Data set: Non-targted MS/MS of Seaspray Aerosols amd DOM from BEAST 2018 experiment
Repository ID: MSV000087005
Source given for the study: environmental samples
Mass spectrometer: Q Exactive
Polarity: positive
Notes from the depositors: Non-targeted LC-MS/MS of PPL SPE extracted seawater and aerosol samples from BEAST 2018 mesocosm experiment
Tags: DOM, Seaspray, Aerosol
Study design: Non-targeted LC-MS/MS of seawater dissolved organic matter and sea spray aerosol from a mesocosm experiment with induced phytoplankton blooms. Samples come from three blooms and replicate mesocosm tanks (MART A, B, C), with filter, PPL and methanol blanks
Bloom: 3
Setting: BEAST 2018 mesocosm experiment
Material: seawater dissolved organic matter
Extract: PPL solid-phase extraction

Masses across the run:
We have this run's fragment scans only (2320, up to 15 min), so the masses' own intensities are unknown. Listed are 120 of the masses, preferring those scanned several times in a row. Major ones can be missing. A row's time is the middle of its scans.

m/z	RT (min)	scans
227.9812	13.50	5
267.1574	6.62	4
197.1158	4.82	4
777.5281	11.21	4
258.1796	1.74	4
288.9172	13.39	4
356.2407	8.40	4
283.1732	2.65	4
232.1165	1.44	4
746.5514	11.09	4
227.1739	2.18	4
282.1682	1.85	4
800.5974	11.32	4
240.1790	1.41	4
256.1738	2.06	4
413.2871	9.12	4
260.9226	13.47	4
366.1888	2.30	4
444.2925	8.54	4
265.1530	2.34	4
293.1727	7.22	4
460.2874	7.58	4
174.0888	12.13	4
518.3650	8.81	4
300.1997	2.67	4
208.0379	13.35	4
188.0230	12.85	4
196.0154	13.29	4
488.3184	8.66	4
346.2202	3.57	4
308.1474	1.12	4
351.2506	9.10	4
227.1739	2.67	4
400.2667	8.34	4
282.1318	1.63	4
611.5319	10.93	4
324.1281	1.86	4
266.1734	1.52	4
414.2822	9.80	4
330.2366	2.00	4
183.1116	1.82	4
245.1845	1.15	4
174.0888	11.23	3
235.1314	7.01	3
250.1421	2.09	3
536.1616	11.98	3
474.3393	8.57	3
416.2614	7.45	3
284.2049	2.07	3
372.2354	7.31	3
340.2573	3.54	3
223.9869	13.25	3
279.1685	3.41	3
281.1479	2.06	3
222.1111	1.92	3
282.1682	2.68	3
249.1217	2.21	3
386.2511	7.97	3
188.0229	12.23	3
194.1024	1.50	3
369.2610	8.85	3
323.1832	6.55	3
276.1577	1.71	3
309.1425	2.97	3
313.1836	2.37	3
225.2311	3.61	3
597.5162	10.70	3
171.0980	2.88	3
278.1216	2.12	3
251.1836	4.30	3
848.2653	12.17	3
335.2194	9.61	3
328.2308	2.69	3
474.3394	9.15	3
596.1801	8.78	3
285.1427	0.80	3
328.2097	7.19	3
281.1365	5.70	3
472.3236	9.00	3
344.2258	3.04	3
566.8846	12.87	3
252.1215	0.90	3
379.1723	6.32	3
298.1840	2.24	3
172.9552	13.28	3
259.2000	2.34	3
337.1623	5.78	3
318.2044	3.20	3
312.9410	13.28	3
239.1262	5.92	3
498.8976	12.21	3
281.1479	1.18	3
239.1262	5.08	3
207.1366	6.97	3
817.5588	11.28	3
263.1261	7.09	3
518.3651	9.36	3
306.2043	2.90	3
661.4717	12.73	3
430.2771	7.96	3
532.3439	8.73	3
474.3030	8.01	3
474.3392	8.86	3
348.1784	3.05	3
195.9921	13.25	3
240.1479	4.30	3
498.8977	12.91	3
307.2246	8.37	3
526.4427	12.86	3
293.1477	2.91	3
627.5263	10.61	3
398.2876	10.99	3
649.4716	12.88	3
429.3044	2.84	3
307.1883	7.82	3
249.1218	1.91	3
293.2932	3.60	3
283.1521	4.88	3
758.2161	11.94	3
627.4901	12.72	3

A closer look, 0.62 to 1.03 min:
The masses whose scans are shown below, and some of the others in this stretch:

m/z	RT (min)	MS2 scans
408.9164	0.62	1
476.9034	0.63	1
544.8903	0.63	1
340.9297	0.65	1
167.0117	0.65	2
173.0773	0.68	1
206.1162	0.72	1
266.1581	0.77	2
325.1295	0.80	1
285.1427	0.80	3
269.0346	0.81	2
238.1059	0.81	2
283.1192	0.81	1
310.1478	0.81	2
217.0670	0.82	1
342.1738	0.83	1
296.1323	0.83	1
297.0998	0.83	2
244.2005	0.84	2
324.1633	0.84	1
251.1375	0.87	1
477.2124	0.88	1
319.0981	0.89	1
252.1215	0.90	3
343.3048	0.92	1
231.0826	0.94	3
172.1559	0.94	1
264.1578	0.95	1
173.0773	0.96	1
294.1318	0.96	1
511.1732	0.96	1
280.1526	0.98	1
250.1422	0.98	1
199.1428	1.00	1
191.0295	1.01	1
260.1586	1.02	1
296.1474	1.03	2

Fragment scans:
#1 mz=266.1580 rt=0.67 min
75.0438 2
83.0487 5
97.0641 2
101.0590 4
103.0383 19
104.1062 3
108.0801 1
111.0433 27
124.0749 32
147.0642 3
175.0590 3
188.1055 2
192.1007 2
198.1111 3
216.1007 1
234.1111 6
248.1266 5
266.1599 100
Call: By mass alone: 147.0642 C6H11O4+, 124.0749 C7H10NO+, 104.1062 C5H14NO+, 103.0383 C4H7O3+, 101.0590 C5H9O2+, 97.0641 C6H9O+, 83.0487 C5H7O+, 75.0438 C3H7O2+. Tentative formulas, best first: C11H24NO6+, score 0.48.

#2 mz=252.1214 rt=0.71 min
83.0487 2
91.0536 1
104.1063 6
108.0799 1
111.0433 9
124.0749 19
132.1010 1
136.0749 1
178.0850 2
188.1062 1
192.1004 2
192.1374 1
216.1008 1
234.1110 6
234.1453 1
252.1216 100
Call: The ion is C13H18NO4+.
Peaks:
  83.0487 = C5H7O+ (loss of C8H11NO3)
  104.1063 = C5H14NO+ (loss of C8H4O3)
  108.0799 = C7H10N+ (loss of C6H8O4)
  111.0433 = C6H7O2+ (loss of C7H11NO2)
  124.0749 = C7H10NO+ (loss of C6H8O3)
  132.1010 = C6H14NO2+ (loss of C7H4O2)
  136.0749 = C8H10NO+ (loss of C5H8O3)
  178.0850 = C10H12NO2+ (loss of C3H6O2)
  192.1004 = C11H14NO2+ (loss of C2H4O2)
  234.1110 = C13H16NO3+ (loss of H2O)
  252.1216 = precursor

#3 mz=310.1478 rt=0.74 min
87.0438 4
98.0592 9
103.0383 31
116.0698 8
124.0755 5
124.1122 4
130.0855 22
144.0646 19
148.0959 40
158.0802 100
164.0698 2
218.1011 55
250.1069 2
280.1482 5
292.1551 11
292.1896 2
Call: C12H24NO8+; most likely C12H23NO8 as [M+H]+. No structure assigned.
Peaks:
  98.0592 = C5H8NO+
  103.0383 = C4H7O3+
  116.0698 = C5H10NO2+ (loss of C7H14O6)
  124.0755 = C7H10NO+
  130.0855 = C6H12NO2+ (loss of C6H12O6)
  144.0646 = C6H10NO3+ (loss of C6H14O5)
  148.0959 = C6H14NO3+ (loss of C6H10O5)
  158.0802 = C7H12NO3+ (loss of C5H12O5)
  218.1011 = C9H16NO5+ (loss of C3H8O3)
Ranked candidates for C12H23NO8 [M+H]+:
  7% COC1OC(CC2(CO)NCC(O)C2O)C(O)C(O)C1O
  5% COC1OC(CN2CC(O)C(O)C2CO)C(O)C(O)C1O
  88% none of these

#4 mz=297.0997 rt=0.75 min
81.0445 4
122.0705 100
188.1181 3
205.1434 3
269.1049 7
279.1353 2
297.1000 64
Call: Best ion formula, uncertain: C12H17N4O3S+.
Peaks:
  81.0445 = C4H5N2+
  122.0705 = C6H8N3+ (loss of C6H9NO3S)
  269.1049 = C11H17N4O2S+ (loss of CO)
  297.1000 = precursor

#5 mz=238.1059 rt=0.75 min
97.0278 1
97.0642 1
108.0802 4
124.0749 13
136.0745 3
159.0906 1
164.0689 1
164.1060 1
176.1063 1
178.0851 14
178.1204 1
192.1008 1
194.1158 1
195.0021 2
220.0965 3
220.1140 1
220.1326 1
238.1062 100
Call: The ion is C12H16NO4+.
Peaks:
  97.0278 = C5H5O2+ (loss of C7H11NO2)
  97.0642 = C6H9O+ (loss of C6H7NO3)
  108.0802 = C7H10N+ (loss of C5H6O4)
  124.0749 = C7H10NO+ (loss of C5H6O3)
  136.0745 = C8H10NO+ (loss of C4H6O3)
  164.0689 = C9H10NO2+ (loss of C3H6O2)
  164.1060 = C10H14NO+ (loss of C2H2O3)
  176.1063 = C11H14NO+ (loss of CH2O3)
  178.0851 = C10H12NO2+ (loss of C2H4O2)
  192.1008 = C11H14NO2+ (loss of CH2O2)
  238.1062 = precursor

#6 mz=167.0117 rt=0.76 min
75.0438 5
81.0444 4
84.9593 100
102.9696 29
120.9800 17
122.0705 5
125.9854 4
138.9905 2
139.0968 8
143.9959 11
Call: Likely inorganic or metal-containing ion.

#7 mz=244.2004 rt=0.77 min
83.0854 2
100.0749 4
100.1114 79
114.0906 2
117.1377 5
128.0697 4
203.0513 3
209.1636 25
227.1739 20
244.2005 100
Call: Tentatively N'-(6-aminohexyl)hexanediamide, NCCCCCCNC(=O)CCCCC(N)=O (C12H25N3O2, [M+H]+).
Peaks:
  100.0749 = C5H10NO+ (loss of C7H16N2O)
  100.1114 = C6H14N+ (loss of C6H12N2O2)
  117.1377 = C6H17N2+ (loss of C6H9NO2)
  128.0697 = C6H10NO2+ (loss of C6H16N2)
  209.1636 = C12H21N2O+ (loss of H2O + NH3)
  227.1739 = C12H23N2O2+ (loss of NH3)
  244.2005 = precursor
Ranked candidates for C12H25N3O2 [M+H]+:
  52% N'-(6-aminohexyl)hexanediamide, NCCCCCCNC(=O)CCCCC(N)=O
  48% none of these

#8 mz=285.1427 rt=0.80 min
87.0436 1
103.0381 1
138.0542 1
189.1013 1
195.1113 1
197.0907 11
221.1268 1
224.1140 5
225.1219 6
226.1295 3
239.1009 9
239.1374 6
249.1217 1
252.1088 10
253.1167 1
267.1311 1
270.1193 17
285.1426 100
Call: [M+H]+ of C13H20N2O5, probably Palythene, CC=CNC1=C(OC)C(=NCC(=O)O)CC(O)(CO)C1. Class: Carboxylic acids and derivatives.
Peaks:
  87.0436 = C4H7O2+ (loss of C9H14N2O3)
  103.0381 = C4H7O3+ (loss of C9H14N2O2)
  138.0542 = C7H8NO2+ (loss of C6H13NO3)
  195.1113 = C10H15N2O2+ (loss of C3H6O3)
  197.0907 = C9H13N2O3+ (loss of C4H8O2)
  224.1140 = C11H16N2O3+•
  225.1219 = C11H17N2O3+ from *N=C1CC(O)(CO)CC(NC=CC)=C1OC
  226.1295 = C11H18N2O3+•
  239.1009 = C11H15N2O4+ (loss of C2H6O)
  239.1374 = C12H19N2O3+ (loss of CH2O2)
  249.1217 = C13H17N2O3+ (loss of 2 H2O)
  252.1088 = C12H16N2O4+•
  253.1167 = C12H17N2O4+ (loss of CH4O)
  270.1193 = C12H18N2O5+•
  285.1426 = precursor
Ranked candidates for C13H20N2O5 [M+H]+:
  76% Palythene, CC=CNC1=C(OC)C(=NCC(=O)O)CC(O)(CO)C1
  24% none of these

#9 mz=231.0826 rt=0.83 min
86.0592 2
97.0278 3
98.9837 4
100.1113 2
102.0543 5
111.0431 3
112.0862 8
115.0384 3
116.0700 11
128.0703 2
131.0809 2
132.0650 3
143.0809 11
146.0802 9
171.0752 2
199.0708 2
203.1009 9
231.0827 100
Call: Likely inorganic or metal-containing ion. This scan alone may not settle the call.

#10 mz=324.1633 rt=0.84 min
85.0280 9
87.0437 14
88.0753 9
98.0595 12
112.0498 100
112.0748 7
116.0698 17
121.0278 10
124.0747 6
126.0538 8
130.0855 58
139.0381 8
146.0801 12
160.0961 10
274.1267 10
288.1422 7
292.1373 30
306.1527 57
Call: Mass differences fit H2O to 306.1527, CH4O to 292.1373. By mass alone: 160.0961 C7H14NO3+, 146.0801 C6H12NO3+, 139.0381 C7H7O3+, 130.0855 C6H12NO2+, 126.0538 C6H8NO2+, 124.0747 C7H10NO+, 116.0698 C5H10NO2+, 112.0748 C6H10NO+, 112.0498 C4H6N3O+, 98.0595 C5H8NO+, 88.0753 C4H10NO+, 87.0437 C4H7O2+, 85.0280 C4H5O2+.

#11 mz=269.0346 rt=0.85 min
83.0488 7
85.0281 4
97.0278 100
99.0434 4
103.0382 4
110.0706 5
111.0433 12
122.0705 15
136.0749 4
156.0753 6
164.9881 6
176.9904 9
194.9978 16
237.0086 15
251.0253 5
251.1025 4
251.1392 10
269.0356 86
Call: Mass differences fit CH4O to 237.0086. Tentative formulas, best first: C16H10ClO2+, score 0.65; C15H10O3P+, score 0.08. Assuming C16H10ClO2+: assigned product ions: 97.0278 C5H5O2+, 85.0281 C4H5O2+.

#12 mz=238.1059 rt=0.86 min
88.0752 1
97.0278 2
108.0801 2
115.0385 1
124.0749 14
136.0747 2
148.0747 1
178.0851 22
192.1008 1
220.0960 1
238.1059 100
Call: The ion is C12H16NO4+.
Peaks:
  97.0278 = C5H5O2+ (loss of C7H11NO2)
  108.0801 = C7H10N+ (loss of C5H6O4)
  124.0749 = C7H10NO+ (loss of C5H6O3)
  136.0747 = C8H10NO+ (loss of C4H6O3)
  178.0851 = C10H12NO2+ (loss of C2H4O2)
  238.1059 = precursor

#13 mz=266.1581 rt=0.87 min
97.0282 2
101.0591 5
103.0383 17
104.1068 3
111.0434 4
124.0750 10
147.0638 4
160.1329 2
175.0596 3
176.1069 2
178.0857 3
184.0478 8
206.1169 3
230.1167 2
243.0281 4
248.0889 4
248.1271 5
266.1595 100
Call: Best ion formula, uncertain: C11H24NO6+. This scan alone may not settle the call.
Peaks:
  97.0282 = C5H5O2+
  101.0591 = C5H9O2+ (loss of C6H15NO4)
  103.0383 = C4H7O3+ (loss of C7H17NO3)
  104.1068 = C5H14NO+ (loss of C6H10O5)
  111.0434 = C6H7O2+
  124.0750 = C7H10NO+
  147.0638 = C6H11O4+ (loss of C5H13NO2)
  160.1329 = C8H18NO2+ (loss of C3H6O4)
  178.0857 = C10H12NO2+
  266.1595 = precursor

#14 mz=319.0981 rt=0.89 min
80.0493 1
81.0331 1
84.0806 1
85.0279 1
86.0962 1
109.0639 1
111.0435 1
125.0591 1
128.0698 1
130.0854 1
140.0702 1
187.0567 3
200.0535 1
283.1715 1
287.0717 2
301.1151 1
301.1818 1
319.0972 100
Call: Mass differences fit CH4O to 287.0717, C5H8O4 to 187.0567. By mass alone: 125.0591 C7H9O2+, 111.0435 C6H7O2+, 109.0639 C7H9O+, 86.0962 C5H12N+, 85.0279 C4H5O2+, 84.0806 C5H10N+, 81.0331 C5H5O+, 80.0493 C5H6N+. Possible markers: 86.0962 (leucine or isoleucine immonium), 84.0806 (lysine or pipecolate immonium).

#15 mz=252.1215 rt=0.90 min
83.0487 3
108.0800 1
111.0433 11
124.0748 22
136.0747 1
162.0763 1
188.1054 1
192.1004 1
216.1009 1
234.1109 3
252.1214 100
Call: The ion is C13H18NO4+.
Peaks:
  83.0487 = C5H7O+ (loss of C8H11NO3)
  108.0800 = C7H10N+ (loss of C6H8O4)
  111.0433 = C6H7O2+ (loss of C7H11NO2)
  124.0748 = C7H10NO+ (loss of C6H8O3)
  192.1004 = C11H14NO2+ (loss of C2H4O2)
  234.1109 = C13H16NO3+ (loss of H2O)
  252.1214 = precursor

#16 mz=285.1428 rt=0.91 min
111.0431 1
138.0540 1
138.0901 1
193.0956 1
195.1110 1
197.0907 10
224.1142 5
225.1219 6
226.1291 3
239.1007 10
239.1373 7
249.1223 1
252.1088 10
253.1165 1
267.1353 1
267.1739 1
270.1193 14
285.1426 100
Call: [M+H]+ of C13H20N2O5, probably Palythene, CC=CNC1=C(OC)C(=NCC(=O)O)CC(O)(CO)C1. Class: Carboxylic acids and derivatives.
Peaks:
  111.0431 = C6H7O2+ (loss of C7H14N2O3)
  138.0540 = C7H8NO2+ (loss of C6H13NO3)
  138.0901 = C8H12NO+ (loss of C5H9NO4)
  193.0956 = C10H13N2O2+ (loss of C3H8O3)
  195.1110 = C10H15N2O2+ (loss of C3H6O3)
  197.0907 = C9H13N2O3+ (loss of C4H8O2)
  224.1142 = C11H16N2O3+•
  225.1219 = C11H17N2O3+ from *N=C1CC(O)(CO)CC(NC=CC)=C1OC
  226.1291 = C11H18N2O3+•
  239.1007 = C11H15N2O4+ (loss of C2H6O)
  239.1373 = C12H19N2O3+ (loss of CH2O2)
  249.1223 = C13H17N2O3+ (loss of 2 H2O)
  252.1088 = C12H16N2O4+•
  253.1165 = C12H17N2O4+ (loss of CH4O)
  270.1193 = C12H18N2O5+•
  285.1426 = precursor
Ranked candidates for C13H20N2O5 [M+H]+:
  76% Palythene, CC=CNC1=C(OC)C(=NCC(=O)O)CC(O)(CO)C1
  24% none of these

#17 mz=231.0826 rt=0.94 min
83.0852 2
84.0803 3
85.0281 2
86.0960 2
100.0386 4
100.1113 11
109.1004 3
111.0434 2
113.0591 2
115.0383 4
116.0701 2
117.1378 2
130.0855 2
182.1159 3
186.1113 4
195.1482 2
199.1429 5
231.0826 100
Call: Likely inorganic or metal-containing ion. This scan alone may not settle the call.

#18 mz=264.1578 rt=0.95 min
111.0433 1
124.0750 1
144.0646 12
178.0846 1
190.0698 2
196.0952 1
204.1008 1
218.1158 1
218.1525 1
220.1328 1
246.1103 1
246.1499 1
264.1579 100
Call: The ion is C15H22NO3+.
Peaks:
  111.0433 = C6H7O2+ (loss of C9H15NO)
  124.0750 = C7H10NO+ (loss of C8H12O2)
  144.0646 = C6H10NO3+ (loss of C9H12)
  178.0846 = C10H12NO2+ (loss of C5H10O)
  196.0952 = C10H14NO3+ (loss of C5H8)
  204.1008 = C12H14NO2+ (loss of C3H8O)
  218.1158 = C13H16NO2+ (loss of C2H6O)
  218.1525 = C14H20NO+ (loss of CH2O2)
  264.1579 = precursor

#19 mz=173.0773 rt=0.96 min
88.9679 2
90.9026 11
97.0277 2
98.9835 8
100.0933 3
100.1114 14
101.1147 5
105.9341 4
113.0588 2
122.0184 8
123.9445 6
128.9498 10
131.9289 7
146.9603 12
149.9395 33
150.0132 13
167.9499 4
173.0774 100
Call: Best ion formula, uncertain: C6H14NaO4+. This ion alone may not settle the call.

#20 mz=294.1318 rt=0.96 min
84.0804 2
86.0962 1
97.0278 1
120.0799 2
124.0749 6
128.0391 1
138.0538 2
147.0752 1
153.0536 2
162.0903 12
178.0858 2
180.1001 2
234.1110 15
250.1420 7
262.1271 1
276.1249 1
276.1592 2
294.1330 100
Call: The ion is C15H20NO5+.
Peaks:
  84.0804 = C5H10N+
  86.0962 = C5H12N+
  97.0278 = C5H5O2+ (loss of C10H15NO3)
  120.0799 = C8H10N+ (loss of C7H10O5)
  124.0749 = C7H10NO+ (loss of C8H10O4)
  138.0538 = C7H8NO2+ (loss of C8H12O3)
  153.0536 = C8H9O3+ (loss of C7H11NO2)
  162.0903 = C10H12NO+ (loss of C5H8O4)
  178.0858 = C10H12NO2+ (loss of C5H8O3)
  180.1001 = C10H14NO2+ (loss of C5H6O3)
  234.1110 = C13H16NO3+ (loss of C2H4O2)
  250.1420 = C14H20NO3+ (loss of CO2)
  294.1330 = precursor

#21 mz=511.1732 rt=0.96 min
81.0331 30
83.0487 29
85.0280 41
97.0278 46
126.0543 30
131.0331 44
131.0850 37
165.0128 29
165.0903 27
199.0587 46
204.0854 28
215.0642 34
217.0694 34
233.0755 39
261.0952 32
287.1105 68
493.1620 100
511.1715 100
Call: C19H31N2O14+ fits the precursor's mass; [M+H]+ of C19H30N2O14. Structure not assigned.
Peaks:
  81.0331 = C5H5O+
  83.0487 = C5H7O+
  85.0280 = C4H5O2+
  97.0278 = C5H5O2+
  126.0543 = C6H8NO2+
  131.0331 = C5H7O4+
  131.0850 = C10H11+
  165.0128 = C3H5N2O6+
  165.0903 = C10H13O2+
  199.0587 = C9H11O5+
  204.0854 = C8H14NO5+
  215.0642 = C8H11N2O5+
  217.0694 = C9H13O6+
  233.0755 = C8H13N2O6+
  261.0952 = C11H17O7+
  287.1105 = C13H19O7+
  493.1620 = C19H29N2O13+ (loss of H2O)
  511.1715 = precursor

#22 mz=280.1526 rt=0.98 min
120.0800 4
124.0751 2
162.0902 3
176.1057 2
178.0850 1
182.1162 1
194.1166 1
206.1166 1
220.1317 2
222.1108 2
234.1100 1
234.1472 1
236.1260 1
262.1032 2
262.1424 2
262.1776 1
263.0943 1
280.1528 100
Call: The ion is C15H22NO4+.
Peaks:
  120.0800 = C8H10N+ (loss of C7H12O4)
  124.0751 = C7H10NO+ (loss of C8H12O3)
  162.0902 = C10H12NO+ (loss of C5H10O3)
  176.1057 = C11H14NO+ (loss of C4H8O3)
  178.0850 = C10H12NO2+ (loss of C5H10O2)
  182.1162 = C10H16NO2+ (loss of C5H6O2)
  194.1166 = C11H16NO2+ (loss of C4H6O2)
  206.1166 = C12H16NO2+ (loss of C3H6O2)
  220.1317 = C13H18NO2+ (loss of C2H4O2)
  222.1108 = C12H16NO3+ (loss of C3H6O)
  234.1100 = C13H16NO3+ (loss of C2H6O)
  234.1472 = C14H20NO2+ (loss of CH2O2)
  236.1260 = C13H18NO3+ (loss of C2H4O)
  262.1424 = C15H20NO3+ (loss of H2O)
  280.1528 = precursor

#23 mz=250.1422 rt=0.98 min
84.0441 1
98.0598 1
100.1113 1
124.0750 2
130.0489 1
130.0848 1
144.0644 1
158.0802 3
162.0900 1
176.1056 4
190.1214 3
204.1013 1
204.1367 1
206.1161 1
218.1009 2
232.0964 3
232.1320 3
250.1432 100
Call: The ion is C14H20NO3+.
Peaks:
  84.0441 = C4H6NO+ (loss of C10H14O2)
  98.0598 = C5H8NO+ (loss of C9H12O2)
  100.1113 = C6H14N+ (loss of C8H6O3)
  124.0750 = C7H10NO+ (loss of C7H10O2)
  130.0489 = C5H8NO3+ (loss of C9H12)
  130.0848 = C6H12NO2+ (loss of C8H8O)
  144.0644 = C6H10NO3+ (loss of C8H10)
  158.0802 = C7H12NO3+ (loss of C7H8)
  162.0900 = C10H12NO+ (loss of C4H8O2)
  176.1056 = C11H14NO+ (loss of C3H6O2)
  190.1214 = C12H16NO+ (loss of C2H4O2)
  204.1013 = C12H14NO2+ (loss of C2H6O)
  204.1367 = C13H18NO+ (loss of CH2O2)
  206.1161 = C12H16NO2+ (loss of C2H4O)
  232.1320 = C14H18NO2+ (loss of H2O)
  250.1432 = precursor

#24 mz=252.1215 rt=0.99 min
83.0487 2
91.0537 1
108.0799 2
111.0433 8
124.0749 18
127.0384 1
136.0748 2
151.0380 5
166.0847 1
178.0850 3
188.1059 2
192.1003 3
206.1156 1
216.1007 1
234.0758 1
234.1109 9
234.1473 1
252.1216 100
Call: The ion is C13H18NO4+.
Peaks:
  83.0487 = C5H7O+ (loss of C8H11NO3)
  91.0537 = C7H7+ (loss of C6H11NO4)
  108.0799 = C7H10N+ (loss of C6H8O4)
  111.0433 = C6H7O2+ (loss of C7H11NO2)
  124.0749 = C7H10NO+ (loss of C6H8O3)
  136.0748 = C8H10NO+ (loss of C5H8O3)
  151.0380 = C8H7O3+ (loss of C5H11NO)
  178.0850 = C10H12NO2+ (loss of C3H6O2)
  188.1059 = C12H14NO+ (loss of CH2O2 + H2O)
  192.1003 = C11H14NO2+ (loss of C2H4O2)
  206.1156 = C12H16NO2+ (loss of CH2O2)
  216.1007 = C13H14NO2+ (loss of 2 H2O)
  234.1109 = C13H16NO3+ (loss of H2O)
  252.1216 = precursor

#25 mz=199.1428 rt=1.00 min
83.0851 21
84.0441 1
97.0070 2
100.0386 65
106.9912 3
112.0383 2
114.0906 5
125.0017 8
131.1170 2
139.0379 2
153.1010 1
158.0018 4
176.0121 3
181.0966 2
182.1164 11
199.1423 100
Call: C10H19N2O2+; most likely C10H18N2O2 as [M+H]+. No structure assigned.
Peaks:
  83.0851 = C6H11+ (loss of C4H8N2O2)
  100.0386 = C4H6NO2+ (loss of C6H13N)
  114.0906 = C6H12NO+ (loss of C4H7NO)
  182.1164 = C10H16NO2+ (loss of NH3)
  199.1423 = precursor

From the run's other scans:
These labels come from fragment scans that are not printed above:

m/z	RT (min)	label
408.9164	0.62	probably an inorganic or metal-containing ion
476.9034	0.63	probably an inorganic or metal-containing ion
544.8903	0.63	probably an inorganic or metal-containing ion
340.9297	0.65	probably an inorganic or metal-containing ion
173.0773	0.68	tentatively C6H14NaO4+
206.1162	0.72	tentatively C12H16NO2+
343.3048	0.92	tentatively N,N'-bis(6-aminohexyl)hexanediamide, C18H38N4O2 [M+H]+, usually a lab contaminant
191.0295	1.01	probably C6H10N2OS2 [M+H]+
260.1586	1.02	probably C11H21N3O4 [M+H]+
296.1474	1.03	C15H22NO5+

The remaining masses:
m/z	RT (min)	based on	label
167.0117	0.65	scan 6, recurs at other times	probably an inorganic or metal-containing ion (perhaps background, or a peak's tail)
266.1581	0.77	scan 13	tentatively C11H24NO6+
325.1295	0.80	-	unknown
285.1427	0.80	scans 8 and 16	likely Palythene, C13H20N2O5 [M+H]+
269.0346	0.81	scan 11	unknown
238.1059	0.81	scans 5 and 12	C12H16NO4+
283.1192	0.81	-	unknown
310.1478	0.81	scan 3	probably C12H23NO8 [M+H]+
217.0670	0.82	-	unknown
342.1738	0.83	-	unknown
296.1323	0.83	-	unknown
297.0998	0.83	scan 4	tentatively C12H17N4O3S+
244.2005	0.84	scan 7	tentatively N'-(6-aminohexyl)hexanediamide, C12H25N3O2 [M+H]+, usually a lab contaminant
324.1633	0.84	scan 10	unknown
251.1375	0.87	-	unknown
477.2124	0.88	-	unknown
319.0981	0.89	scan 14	unknown
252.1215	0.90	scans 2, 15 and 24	C13H18NO4+
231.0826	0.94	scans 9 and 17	probably an inorganic or metal-containing ion
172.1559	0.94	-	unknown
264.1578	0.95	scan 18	C15H22NO3+
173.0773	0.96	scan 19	tentatively C6H14NaO4+
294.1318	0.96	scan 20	C15H20NO5+
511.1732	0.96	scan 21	probably C19H30N2O14 [M+H]+
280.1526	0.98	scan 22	C15H22NO4+
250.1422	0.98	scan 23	C14H20NO3+
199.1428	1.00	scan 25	probably C10H18N2O2 [M+H]+